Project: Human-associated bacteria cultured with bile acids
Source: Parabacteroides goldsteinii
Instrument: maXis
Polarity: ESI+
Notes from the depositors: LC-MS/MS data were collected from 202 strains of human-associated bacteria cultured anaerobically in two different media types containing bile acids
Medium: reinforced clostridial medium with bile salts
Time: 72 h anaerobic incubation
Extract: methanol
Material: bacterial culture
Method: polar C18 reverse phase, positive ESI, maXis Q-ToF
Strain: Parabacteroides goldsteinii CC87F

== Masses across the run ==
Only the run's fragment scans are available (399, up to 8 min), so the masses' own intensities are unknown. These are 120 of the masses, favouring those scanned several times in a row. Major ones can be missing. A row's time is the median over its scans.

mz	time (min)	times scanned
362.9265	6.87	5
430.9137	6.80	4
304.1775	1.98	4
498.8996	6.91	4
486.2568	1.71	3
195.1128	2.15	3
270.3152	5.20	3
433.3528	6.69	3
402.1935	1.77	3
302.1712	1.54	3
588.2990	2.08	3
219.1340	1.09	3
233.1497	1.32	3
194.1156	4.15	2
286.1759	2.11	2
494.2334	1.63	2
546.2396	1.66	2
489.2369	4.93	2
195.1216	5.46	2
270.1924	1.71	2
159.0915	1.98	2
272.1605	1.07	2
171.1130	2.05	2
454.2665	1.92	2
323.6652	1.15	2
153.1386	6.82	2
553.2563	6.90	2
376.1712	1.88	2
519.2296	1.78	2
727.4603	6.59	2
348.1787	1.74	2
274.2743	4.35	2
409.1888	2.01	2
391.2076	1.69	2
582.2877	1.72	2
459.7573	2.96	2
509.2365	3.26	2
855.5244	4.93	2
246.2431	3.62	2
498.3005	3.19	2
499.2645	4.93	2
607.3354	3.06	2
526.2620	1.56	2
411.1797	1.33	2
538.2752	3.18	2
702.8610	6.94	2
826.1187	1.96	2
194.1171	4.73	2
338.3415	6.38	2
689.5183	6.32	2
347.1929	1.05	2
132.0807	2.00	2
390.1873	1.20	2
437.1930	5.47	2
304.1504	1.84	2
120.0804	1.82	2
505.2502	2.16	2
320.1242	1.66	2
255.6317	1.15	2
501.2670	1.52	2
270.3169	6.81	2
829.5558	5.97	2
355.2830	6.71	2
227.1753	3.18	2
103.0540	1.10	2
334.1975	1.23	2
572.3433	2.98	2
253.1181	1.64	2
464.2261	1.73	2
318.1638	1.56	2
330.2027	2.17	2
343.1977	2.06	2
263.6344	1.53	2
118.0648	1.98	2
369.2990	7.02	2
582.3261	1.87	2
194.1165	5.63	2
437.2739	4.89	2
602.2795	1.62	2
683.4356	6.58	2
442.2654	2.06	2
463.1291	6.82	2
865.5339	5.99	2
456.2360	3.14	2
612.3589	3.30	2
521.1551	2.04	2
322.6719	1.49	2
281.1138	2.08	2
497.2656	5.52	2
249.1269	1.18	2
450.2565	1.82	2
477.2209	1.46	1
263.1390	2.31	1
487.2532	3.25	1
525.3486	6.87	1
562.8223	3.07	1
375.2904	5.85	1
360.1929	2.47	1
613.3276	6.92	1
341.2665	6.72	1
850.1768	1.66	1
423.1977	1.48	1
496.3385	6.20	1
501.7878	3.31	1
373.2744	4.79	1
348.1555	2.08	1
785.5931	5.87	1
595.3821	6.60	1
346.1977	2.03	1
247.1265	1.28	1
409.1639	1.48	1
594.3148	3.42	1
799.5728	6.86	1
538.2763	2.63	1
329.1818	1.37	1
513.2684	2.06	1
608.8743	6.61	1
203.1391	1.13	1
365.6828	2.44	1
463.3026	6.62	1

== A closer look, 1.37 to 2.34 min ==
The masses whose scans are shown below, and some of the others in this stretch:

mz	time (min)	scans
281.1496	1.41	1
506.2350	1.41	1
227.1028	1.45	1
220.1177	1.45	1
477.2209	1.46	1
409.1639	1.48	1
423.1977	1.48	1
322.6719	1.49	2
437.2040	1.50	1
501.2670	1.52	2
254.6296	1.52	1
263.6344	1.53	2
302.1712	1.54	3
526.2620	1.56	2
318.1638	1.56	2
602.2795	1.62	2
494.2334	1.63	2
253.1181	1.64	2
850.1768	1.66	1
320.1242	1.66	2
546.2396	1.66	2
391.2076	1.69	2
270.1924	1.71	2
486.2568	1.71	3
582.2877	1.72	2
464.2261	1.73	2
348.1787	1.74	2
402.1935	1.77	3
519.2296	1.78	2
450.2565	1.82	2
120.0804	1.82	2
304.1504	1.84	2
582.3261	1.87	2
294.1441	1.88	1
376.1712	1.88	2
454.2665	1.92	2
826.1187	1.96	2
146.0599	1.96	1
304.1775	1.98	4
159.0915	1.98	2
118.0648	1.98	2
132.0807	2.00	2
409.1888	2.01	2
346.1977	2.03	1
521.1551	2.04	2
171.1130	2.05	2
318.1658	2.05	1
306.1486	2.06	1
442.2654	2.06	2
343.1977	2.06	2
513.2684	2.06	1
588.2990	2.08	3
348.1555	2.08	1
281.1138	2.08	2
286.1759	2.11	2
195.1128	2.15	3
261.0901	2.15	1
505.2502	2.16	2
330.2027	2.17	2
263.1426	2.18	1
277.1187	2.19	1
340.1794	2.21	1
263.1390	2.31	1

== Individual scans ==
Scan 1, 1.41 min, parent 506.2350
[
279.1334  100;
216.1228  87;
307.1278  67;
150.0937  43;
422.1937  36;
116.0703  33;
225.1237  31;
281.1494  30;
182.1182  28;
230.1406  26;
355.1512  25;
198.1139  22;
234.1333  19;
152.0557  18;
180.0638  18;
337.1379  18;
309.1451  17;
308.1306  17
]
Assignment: C21H36N3O11+; most likely C21H35N3O11 as [M+H]+. No structure assigned. (p = 0.74).
Chance of each structure for C21H35N3O11 [M+H]+:
- 0.13 CC(C)C(NCC(=O)C(O)C(O)C(O)CO)C(=O)NC(CCC(=O)O)C(=O)N1CCCC1C(=O)O (in silico)
- 0.87 none of these
Fragment ions:
- 116.0703: C5H10NO2+
- 152.0557: C4H10NO5+
- 182.1182: C10H16NO2+
- 216.1228: C10H18NO4+
- 225.1237: C11H17N2O3+
- 230.1406: C14H18N2O+•
- 234.1333: C10H20NO5+
- 279.1334: C14H19N2O4+
- 281.1494: C14H21N2O4+
- 309.1451: C15H21N2O5+
- 355.1512: C16H23N2O7+
- 422.1937: C20H28N3O7+

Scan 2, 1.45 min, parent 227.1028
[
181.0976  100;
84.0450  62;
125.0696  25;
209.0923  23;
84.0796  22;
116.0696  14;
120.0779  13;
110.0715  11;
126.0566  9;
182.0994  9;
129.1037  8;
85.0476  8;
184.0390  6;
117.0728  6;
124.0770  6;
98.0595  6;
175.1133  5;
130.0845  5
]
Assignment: The ion is C10H15N2O4+. This scan alone may not settle the call. (p = 0.98).
Fragment ions:
- 84.0450: C4H6NO+
- 98.0595: C5H8NO+
- 181.0976: C9H13N2O2+ loss of CH2O2
- 209.0923: C10H13N2O3+ loss of H2O

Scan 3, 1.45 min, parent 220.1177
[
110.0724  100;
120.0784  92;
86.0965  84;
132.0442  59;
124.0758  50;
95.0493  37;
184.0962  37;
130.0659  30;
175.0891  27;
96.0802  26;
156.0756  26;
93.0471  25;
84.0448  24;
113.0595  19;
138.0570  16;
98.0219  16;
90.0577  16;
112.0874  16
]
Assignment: C9H18NO5+; most likely C9H17NO5 as [M+H]+. No structure assigned. (p = 0.84).
Chance of each structure for C9H17NO5 [M+H]+:
- 0.36 pantothenic acid, CC(C)(CO)C(O)C(=O)NCCC(=O)O
- 0.09 Hyacinthacine c4, CC1C(O)C(O)C2C(O)C(O)C(CO)N12
- 0.03 3-[(2,4-dihydroxy-4-methylpentanoyl)amino]propanoic acid, CC(C)(O)CC(O)C(=O)NCCC(=O)O
- 0.52 none of these
Fragment ions:
- 84.0448: C4H6NO+
- 86.0965: C5H12N+
- 95.0493: C6H7O+
- 96.0802: C6H10N+
- 113.0595: C6H9O2+
- 124.0758: C7H10NO+
- 130.0659: C9H8N+
- 132.0442: C8H6NO+
- 184.0962: C9H14NO3+ loss of 2 H2O

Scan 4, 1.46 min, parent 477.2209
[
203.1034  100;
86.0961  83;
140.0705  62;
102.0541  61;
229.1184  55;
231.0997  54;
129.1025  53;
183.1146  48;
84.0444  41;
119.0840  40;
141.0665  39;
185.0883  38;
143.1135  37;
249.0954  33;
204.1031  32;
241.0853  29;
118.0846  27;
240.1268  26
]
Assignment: C19H33N4O10+; most likely C19H32N4O10 as [M+H]+. No structure assigned. This scan alone may not settle the call. (p = 0.87).
Fragment ions:
- 84.0444: C4H6NO+
- 86.0961: C5H12N+
- 102.0541: C4H8NO2+
- 129.1025: C6H13N2O+
- 140.0705: C7H10NO2+
- 141.0665: C6H9N2O2+
- 203.1034: C8H15N2O4+
- 204.1031: C12H14NO2+
- 229.1184: C10H17N2O4+
- 231.0997: C12H13N3O2+•
- 240.1268: C15H16N2O+•
- 241.0853: C15H13O3+

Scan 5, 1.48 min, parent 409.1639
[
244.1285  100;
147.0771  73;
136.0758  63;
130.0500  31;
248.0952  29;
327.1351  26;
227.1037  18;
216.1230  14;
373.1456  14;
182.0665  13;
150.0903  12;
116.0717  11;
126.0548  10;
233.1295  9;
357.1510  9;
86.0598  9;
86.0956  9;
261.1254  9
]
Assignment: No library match. No formula scored well. Small ions: 136.0758 C8H10NO+, 130.0500 C5H8NO3+, 86.0956 C5H12N+, 86.0598 C4H8NO+. Often a marker: 136.0758 (tyrosine immonium); isomers are possible.

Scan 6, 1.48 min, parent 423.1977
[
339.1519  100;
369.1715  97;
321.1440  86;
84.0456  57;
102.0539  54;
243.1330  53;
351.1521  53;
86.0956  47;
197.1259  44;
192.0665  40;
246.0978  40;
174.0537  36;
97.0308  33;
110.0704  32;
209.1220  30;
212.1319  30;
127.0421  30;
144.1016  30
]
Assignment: C17H31N2O10+; most likely C17H30N2O10 as [M+H]+. No structure assigned. This scan alone may not settle the call. (p = 0.83).
Fragment ions:
- 86.0956: C5H12N+
- 127.0421: C9H5N+•
- 144.1016: C7H14NO2+
- 192.0665: C10H10NO3+
- 212.1319: C14H16N2+•
- 243.1330: C11H19N2O4+
- 246.0978: C10H16NO6+
- 321.1440: C16H21N2O5+

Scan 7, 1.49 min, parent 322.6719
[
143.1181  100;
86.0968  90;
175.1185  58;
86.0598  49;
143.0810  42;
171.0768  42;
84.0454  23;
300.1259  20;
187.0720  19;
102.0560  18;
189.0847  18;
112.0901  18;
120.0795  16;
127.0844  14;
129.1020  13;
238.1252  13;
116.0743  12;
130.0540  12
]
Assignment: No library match. No formula scored well. Small ions: 86.0968 C5H12N+, 86.0598 C4H8NO+. Often a marker: 86.0968 (leucine or isoleucine immonium); isomers are possible.

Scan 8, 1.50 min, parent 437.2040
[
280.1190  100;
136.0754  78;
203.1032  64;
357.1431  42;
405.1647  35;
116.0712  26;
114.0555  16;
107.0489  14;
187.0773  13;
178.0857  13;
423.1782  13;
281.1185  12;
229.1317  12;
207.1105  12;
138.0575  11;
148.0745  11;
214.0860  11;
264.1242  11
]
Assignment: C20H29N4O7+; most likely C20H28N4O7 as [M+H]+. No structure assigned. (p = 0.78).
Fragment ions:
- 107.0489: C7H7O+
- 114.0555: C5H8NO2+
- 116.0712: C5H10NO2+
- 136.0754: C8H10NO+
- 148.0745: C7H8N4+•
- 178.0857: C10H12NO2+
- 203.1032: C8H15N2O4+
- 214.0860: C13H12NO2+
- 264.1242: C14H18NO4+
- 280.1190: C14H18NO5+
- 281.1185: C18H17O3+
- 357.1431: C19H21N2O5+

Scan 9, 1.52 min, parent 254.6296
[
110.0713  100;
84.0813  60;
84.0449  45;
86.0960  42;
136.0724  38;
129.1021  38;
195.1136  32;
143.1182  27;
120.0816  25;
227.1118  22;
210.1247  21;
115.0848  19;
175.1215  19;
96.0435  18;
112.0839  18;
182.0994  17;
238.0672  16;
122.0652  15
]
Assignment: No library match. No formula scored well.

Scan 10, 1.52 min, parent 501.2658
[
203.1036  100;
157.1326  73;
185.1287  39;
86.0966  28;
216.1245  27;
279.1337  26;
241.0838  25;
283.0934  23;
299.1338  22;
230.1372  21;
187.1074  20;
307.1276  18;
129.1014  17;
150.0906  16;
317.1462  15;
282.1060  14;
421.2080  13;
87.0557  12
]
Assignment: C21H37N6O8+; most likely C21H36N6O8 as [M+H]+. No structure assigned. (p = 0.89).
Fragment ions:
- 86.0966: C5H12N+
- 87.0557: C3H7N2O+
- 129.1014: C6H13N2O+
- 150.0906: C9H12NO+
- 157.1326: C8H17N2O+
- 185.1287: C9H17N2O2+
- 187.1074: C8H15N2O3+
- 216.1245: C11H14N5+
- 241.0838: C11H9N6O+
- 279.1337: C14H19N2O4+
- 283.0934: C12H15N2O6+
- 299.1338: C12H19N4O5+
- 317.1462: C12H21N4O6+
- 421.2080: C20H29N4O6+

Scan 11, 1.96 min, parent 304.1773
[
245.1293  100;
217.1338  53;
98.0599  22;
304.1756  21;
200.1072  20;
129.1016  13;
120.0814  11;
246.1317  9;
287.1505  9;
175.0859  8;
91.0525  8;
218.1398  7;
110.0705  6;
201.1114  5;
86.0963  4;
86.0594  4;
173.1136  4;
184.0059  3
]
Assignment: [M+H]+ of C15H21N5O2; probably N=C(N)NCCCC1NC(=O)C(Cc2ccccc2)NC1=O or a near isomer. (p = 0.73). Class: Carboxylic acids and derivatives.
Fragment ions:
- 86.0594: C4H8NO+
- 86.0963: C5H12N+
- 98.0599: C5H8NO+
- 110.0705: C5H8N3+
- 120.0814: C8H10N+
- 129.1016: C6H13N2O+
- 175.0859: C10H11N2O+
- 200.1072: C13H14NO+
- 217.1338: C13H17N2O+ loss of C2H5N3O
- 245.1293: C14H17N2O2+ loss of CH5N3
- 287.1505: C15H19N4O2+ loss of NH3
- 304.1756: C15H22N5O2+ (precursor)

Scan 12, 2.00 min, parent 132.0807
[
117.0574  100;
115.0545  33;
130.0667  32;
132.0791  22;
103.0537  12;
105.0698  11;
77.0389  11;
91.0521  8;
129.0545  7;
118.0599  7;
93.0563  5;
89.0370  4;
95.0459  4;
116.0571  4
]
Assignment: The ion is C9H10N+. This scan alone may not settle the call. (p = 0.98).
Fragment ions:
- 77.0389: C6H5+ loss of C3H5N
- 103.0537: C8H7+ loss of CH3N
- 105.0698: C8H9+ loss of HCN
- 115.0545: C9H7+ loss of NH3
- 117.0574: C8H7N+•

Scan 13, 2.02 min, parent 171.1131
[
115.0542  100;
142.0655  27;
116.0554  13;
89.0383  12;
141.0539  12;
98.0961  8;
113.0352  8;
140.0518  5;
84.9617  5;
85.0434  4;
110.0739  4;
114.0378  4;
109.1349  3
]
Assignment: Best ion formula, uncertain: C8H15N2O2+. Some main peaks are unassigned, so the spectrum may be mixed.

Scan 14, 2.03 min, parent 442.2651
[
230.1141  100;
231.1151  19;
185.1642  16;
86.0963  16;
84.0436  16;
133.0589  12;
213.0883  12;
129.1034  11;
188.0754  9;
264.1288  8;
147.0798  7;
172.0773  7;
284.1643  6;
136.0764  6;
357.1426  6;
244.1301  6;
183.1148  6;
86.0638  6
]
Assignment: C20H36N5O6+; most likely C20H35N5O6 as [M+H]+. No structure assigned. This scan alone may not settle the call. (p = 0.90).
Chance of each structure for C20H35N5O6 [M+H]+:
- 0.08 CC(C)CC(N)C(=O)NC(C(=O)N1CCCC1C(=O)NC(CC(N)=O)C(=O)O)C(C)C (in silico)
- 0.05 CCC(C)C(N)C(=O)NC(C(=O)N1CCCC1C(=O)NC(CC(N)=O)C(=O)O)C(C)C (in silico)
- 0.87 none of these
Fragment ions:
- 84.0436: C4H6NO+
- 86.0963: C5H12N+
- 136.0764: C8H10NO+
- 147.0798: C10H11O+
- 185.1642: C10H21N2O+
- 230.1141: C9H16N3O4+
- 244.1301: C10H18N3O4+
- 264.1288: C8H18N5O5+
- 284.1643: C18H22NO2+

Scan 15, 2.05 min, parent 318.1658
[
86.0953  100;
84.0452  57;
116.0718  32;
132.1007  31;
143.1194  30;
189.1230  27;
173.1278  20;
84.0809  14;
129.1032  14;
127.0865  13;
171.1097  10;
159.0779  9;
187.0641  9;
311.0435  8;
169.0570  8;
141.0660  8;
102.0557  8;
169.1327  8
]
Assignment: C13H24N3O6+; most likely C13H23N3O6 as [M+H]+. No structure assigned.

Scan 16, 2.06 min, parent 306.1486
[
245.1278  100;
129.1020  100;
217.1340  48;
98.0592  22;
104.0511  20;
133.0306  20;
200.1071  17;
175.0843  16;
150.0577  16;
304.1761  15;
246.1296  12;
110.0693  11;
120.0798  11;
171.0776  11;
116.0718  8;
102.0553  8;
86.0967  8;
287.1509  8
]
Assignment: Best ion formula, uncertain: C12H24N3O4S+. This scan alone may not settle the call.

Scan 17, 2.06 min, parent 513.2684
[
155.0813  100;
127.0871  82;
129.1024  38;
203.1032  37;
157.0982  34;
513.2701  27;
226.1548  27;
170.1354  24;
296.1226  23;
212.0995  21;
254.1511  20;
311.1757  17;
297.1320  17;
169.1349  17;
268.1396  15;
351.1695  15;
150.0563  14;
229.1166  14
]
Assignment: Best ion formula, uncertain: C22H37N6O8+. (p = 0.56).
Chance of each structure for C22H36N6O8 [M+H]+:
- 0.32 CC(C)C(NC(=O)C1CCCN1C(=O)CN)C(=O)NCC(=O)N1CCCC1C(=O)NC(CO)C(=O)O
- 0.68 none of these
Fragment ions:
- 127.0871: C6H11N2O+
- 129.1024: C6H13N2O+
- 155.0813: C7H11N2O2+
- 226.1548: C11H20N3O2+
- 229.1166: C8H15N5O3+•
- 311.1757: C19H23N2O2+
- 513.2701: C22H37N6O8+ (precursor)

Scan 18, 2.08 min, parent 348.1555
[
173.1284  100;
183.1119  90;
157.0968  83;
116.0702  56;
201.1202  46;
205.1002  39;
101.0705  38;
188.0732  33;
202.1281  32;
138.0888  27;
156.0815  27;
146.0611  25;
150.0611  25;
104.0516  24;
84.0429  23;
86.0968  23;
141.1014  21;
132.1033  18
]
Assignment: Best ion formula, uncertain: C17H22N3O5+. (p = 0.57).
Fragment ions:
- 86.0968: C5H12N+
- 101.0705: C4H9N2O+
- 116.0702: C5H10NO2+
- 141.1014: C7H13N2O+
- 156.0815: C11H10N+
- 157.0968: C7H13N2O2+
- 173.1284: C8H17N2O2+
- 183.1119: C9H15N2O2+
- 205.1002: C16H13+

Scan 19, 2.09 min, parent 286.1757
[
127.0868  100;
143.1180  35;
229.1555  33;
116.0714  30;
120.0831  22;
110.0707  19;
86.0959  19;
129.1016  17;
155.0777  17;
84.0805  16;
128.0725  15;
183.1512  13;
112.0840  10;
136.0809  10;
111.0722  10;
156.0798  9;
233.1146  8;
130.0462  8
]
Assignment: C13H24N3O4+; most likely C13H23N3O4 as [M+H]+. No structure assigned. (p = 0.87).
Chance of each structure for C13H23N3O4 [M+H]+:
- 0.14 Gly-Pro-Ile, CCC(C)C(NC(=O)C1CCCN1C(=O)CN)C(=O)O
- 0.07 CC(C)CC(N)C(=O)NCC(=O)N1CCCC1C(=O)O
- 0.05 Gly-Pro-Leu, CC(C)CC(NC(=O)C1CCCN1C(=O)CN)C(=O)O
- 0.74 none of these
Fragment ions:
- 84.0805: C5H10N+
- 86.0959: C5H12N+
- 110.0707: C5H8N3+
- 116.0714: C5H10NO2+
- 127.0868: C6H11N2O+
- 129.1016: C6H13N2O+
- 143.1180: C7H15N2O+
- 156.0798: C11H10N+
- 229.1555: C11H21N2O3+ loss of C2H3NO

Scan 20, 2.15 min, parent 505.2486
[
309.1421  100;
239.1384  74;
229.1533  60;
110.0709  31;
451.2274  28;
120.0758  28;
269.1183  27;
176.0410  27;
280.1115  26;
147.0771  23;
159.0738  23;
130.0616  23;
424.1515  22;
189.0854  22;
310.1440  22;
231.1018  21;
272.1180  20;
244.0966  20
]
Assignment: Best ion formula, uncertain: C21H37N4O10+. This scan alone may not settle the call. (p = 0.70).
Fragment ions:
- 110.0709: C5H8N3+
- 120.0758: C3H10N3O2+
- 130.0616: C4H8N3O2+
- 147.0771: C5H11N2O3+
- 229.1533: C11H21N2O3+
- 231.1018: C14H15O3+
- 239.1384: C12H19N2O3+
- 244.0966: C14H14NO3+
- 269.1183: C17H17O3+
- 272.1180: C18H14N3+
- 451.2274: C19H35N2O10+ loss of C2H2N2

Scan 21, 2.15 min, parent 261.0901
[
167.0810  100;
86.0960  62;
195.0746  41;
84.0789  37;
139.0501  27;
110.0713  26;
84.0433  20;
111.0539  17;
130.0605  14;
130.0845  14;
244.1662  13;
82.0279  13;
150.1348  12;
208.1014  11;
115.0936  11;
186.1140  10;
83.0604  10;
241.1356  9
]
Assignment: Best ion formula, uncertain: C10H17N2O4S+.

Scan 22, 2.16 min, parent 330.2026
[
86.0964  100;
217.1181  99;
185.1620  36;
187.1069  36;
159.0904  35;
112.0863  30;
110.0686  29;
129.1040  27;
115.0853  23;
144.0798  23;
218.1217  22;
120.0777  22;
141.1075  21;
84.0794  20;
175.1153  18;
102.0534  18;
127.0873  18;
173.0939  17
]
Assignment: Best ion formula, uncertain: C15H28N3O5+.

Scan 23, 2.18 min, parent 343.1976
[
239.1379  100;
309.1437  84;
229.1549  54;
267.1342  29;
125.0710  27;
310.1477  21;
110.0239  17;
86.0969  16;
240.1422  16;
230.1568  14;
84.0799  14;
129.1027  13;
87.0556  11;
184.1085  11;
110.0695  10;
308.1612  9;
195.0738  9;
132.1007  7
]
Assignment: C15H27N4O5+; most likely C15H26N4O5 as [M+H]+. No structure assigned. (p = 0.76).
Fragment ions:
- 84.0799: C5H10N+
- 86.0969: C5H12N+
- 87.0556: C3H7N2O+
- 110.0239: C5H4NO2+
- 125.0710: C6H9N2O+
- 129.1027: C6H13N2O+
- 184.1085: C8H14N3O2+
- 229.1549: C11H21N2O3+
- 239.1379: C12H19N2O3+
- 267.1342: C13H19N2O4+ loss of C2H8N2O
- 308.1612: C15H22N3O4+ loss of H2O + NH3

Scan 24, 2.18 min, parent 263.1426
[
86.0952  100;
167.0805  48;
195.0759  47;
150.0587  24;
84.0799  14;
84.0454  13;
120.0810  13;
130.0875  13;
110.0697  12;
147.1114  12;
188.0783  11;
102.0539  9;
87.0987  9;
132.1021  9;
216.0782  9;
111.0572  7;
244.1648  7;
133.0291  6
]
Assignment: Best ion formula, uncertain: C11H23N2O3S+.

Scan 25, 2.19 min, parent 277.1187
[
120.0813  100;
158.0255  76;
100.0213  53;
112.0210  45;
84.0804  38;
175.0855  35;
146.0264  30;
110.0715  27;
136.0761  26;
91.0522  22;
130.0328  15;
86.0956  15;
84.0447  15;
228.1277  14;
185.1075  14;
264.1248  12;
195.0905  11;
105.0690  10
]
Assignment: Best ion formula, uncertain: C14H17N2O4+.

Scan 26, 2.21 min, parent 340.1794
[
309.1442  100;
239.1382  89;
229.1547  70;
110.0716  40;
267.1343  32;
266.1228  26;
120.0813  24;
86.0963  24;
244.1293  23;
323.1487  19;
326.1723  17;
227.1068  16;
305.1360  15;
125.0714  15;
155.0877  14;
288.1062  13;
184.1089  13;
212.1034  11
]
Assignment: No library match. No formula scored well. Small ions: 125.0714 C6H9N2O+, 120.0813 C8H10N+, 86.0963 C5H12N+. Often a marker: 120.0813 (phenylalanine immonium), 86.0963 (leucine or isoleucine immonium); isomers are possible.

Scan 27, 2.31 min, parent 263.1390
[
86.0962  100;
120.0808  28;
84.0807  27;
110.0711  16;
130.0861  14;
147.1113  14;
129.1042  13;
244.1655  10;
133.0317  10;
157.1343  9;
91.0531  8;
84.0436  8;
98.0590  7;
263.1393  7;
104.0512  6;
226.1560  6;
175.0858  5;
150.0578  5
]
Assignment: Best ion formula, uncertain: C14H19N2O3+. This scan alone may not settle the call. (p = 0.90).
Fragment ions:
- 84.0436: C4H6NO+
- 84.0807: C5H10N+
- 86.0962: C5H12N+
- 98.0590: C5H8NO+
- 120.0808: C8H10N+
- 130.0861: C6H12NO2+
- 175.0858: C10H11N2O+ loss of C4H8O2
- 263.1393: C14H19N2O3+ (precursor)

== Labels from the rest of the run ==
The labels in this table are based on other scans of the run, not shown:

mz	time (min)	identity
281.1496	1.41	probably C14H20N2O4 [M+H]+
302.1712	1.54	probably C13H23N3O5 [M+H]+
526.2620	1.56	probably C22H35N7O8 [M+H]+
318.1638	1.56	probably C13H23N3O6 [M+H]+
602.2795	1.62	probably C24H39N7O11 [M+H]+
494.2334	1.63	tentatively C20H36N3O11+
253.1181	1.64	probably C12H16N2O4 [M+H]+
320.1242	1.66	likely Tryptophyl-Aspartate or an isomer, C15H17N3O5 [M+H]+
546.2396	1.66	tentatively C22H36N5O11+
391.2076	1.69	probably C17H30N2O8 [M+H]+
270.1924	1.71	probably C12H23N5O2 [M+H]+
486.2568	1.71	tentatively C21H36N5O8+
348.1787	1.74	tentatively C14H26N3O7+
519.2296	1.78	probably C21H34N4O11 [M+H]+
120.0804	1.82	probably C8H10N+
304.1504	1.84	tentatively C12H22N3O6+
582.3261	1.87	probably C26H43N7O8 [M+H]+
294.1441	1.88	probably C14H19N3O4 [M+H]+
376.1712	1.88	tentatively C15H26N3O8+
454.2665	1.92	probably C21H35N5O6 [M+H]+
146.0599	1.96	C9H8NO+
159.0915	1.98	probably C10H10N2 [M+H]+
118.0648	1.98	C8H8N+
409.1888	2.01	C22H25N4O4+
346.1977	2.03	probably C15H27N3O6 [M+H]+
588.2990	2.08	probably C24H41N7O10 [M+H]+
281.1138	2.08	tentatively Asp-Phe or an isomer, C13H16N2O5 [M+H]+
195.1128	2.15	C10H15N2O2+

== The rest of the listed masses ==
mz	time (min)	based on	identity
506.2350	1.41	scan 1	probably C21H35N3O11 [M+H]+
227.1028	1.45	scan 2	probably C10H15N2O4+
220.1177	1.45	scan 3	probably C9H17NO5 [M+H]+
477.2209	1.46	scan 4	probably C19H32N4O10 [M+H]+
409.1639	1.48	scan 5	unassigned
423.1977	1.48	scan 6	probably C17H30N2O10 [M+H]+
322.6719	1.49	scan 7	unassigned
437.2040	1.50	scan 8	probably C20H28N4O7 [M+H]+
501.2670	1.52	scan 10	probably C21H36N6O8 [M+H]+
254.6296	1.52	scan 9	unassigned
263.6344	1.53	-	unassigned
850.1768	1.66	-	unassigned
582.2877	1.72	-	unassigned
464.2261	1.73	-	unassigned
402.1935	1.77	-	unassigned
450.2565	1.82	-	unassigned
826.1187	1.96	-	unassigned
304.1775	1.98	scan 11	likely N=C(N)NCCCC1NC(=O)C(Cc2ccccc2)NC1=O or an isomer, C15H21N5O2 [M+H]+
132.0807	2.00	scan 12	probably C9H10N+
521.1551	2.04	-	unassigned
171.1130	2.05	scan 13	tentatively C8H15N2O2+ (the spectrum may be mixed)
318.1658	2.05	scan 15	probably C13H23N3O6 [M+H]+
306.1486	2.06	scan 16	tentatively C12H24N3O4S+
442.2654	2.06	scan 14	probably C20H35N5O6 [M+H]+
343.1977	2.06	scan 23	probably C15H26N4O5 [M+H]+
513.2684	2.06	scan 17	tentatively C22H37N6O8+
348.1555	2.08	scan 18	tentatively C17H22N3O5+
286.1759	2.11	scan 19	probably C13H23N3O4 [M+H]+
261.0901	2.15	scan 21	tentatively C10H17N2O4S+
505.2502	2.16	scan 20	tentatively C21H37N4O10+
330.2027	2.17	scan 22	tentatively C15H28N3O5+
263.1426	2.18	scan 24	tentatively C11H23N2O3S+
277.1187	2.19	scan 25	tentatively C14H17N2O4+
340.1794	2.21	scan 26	unassigned
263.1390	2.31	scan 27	tentatively C14H19N2O3+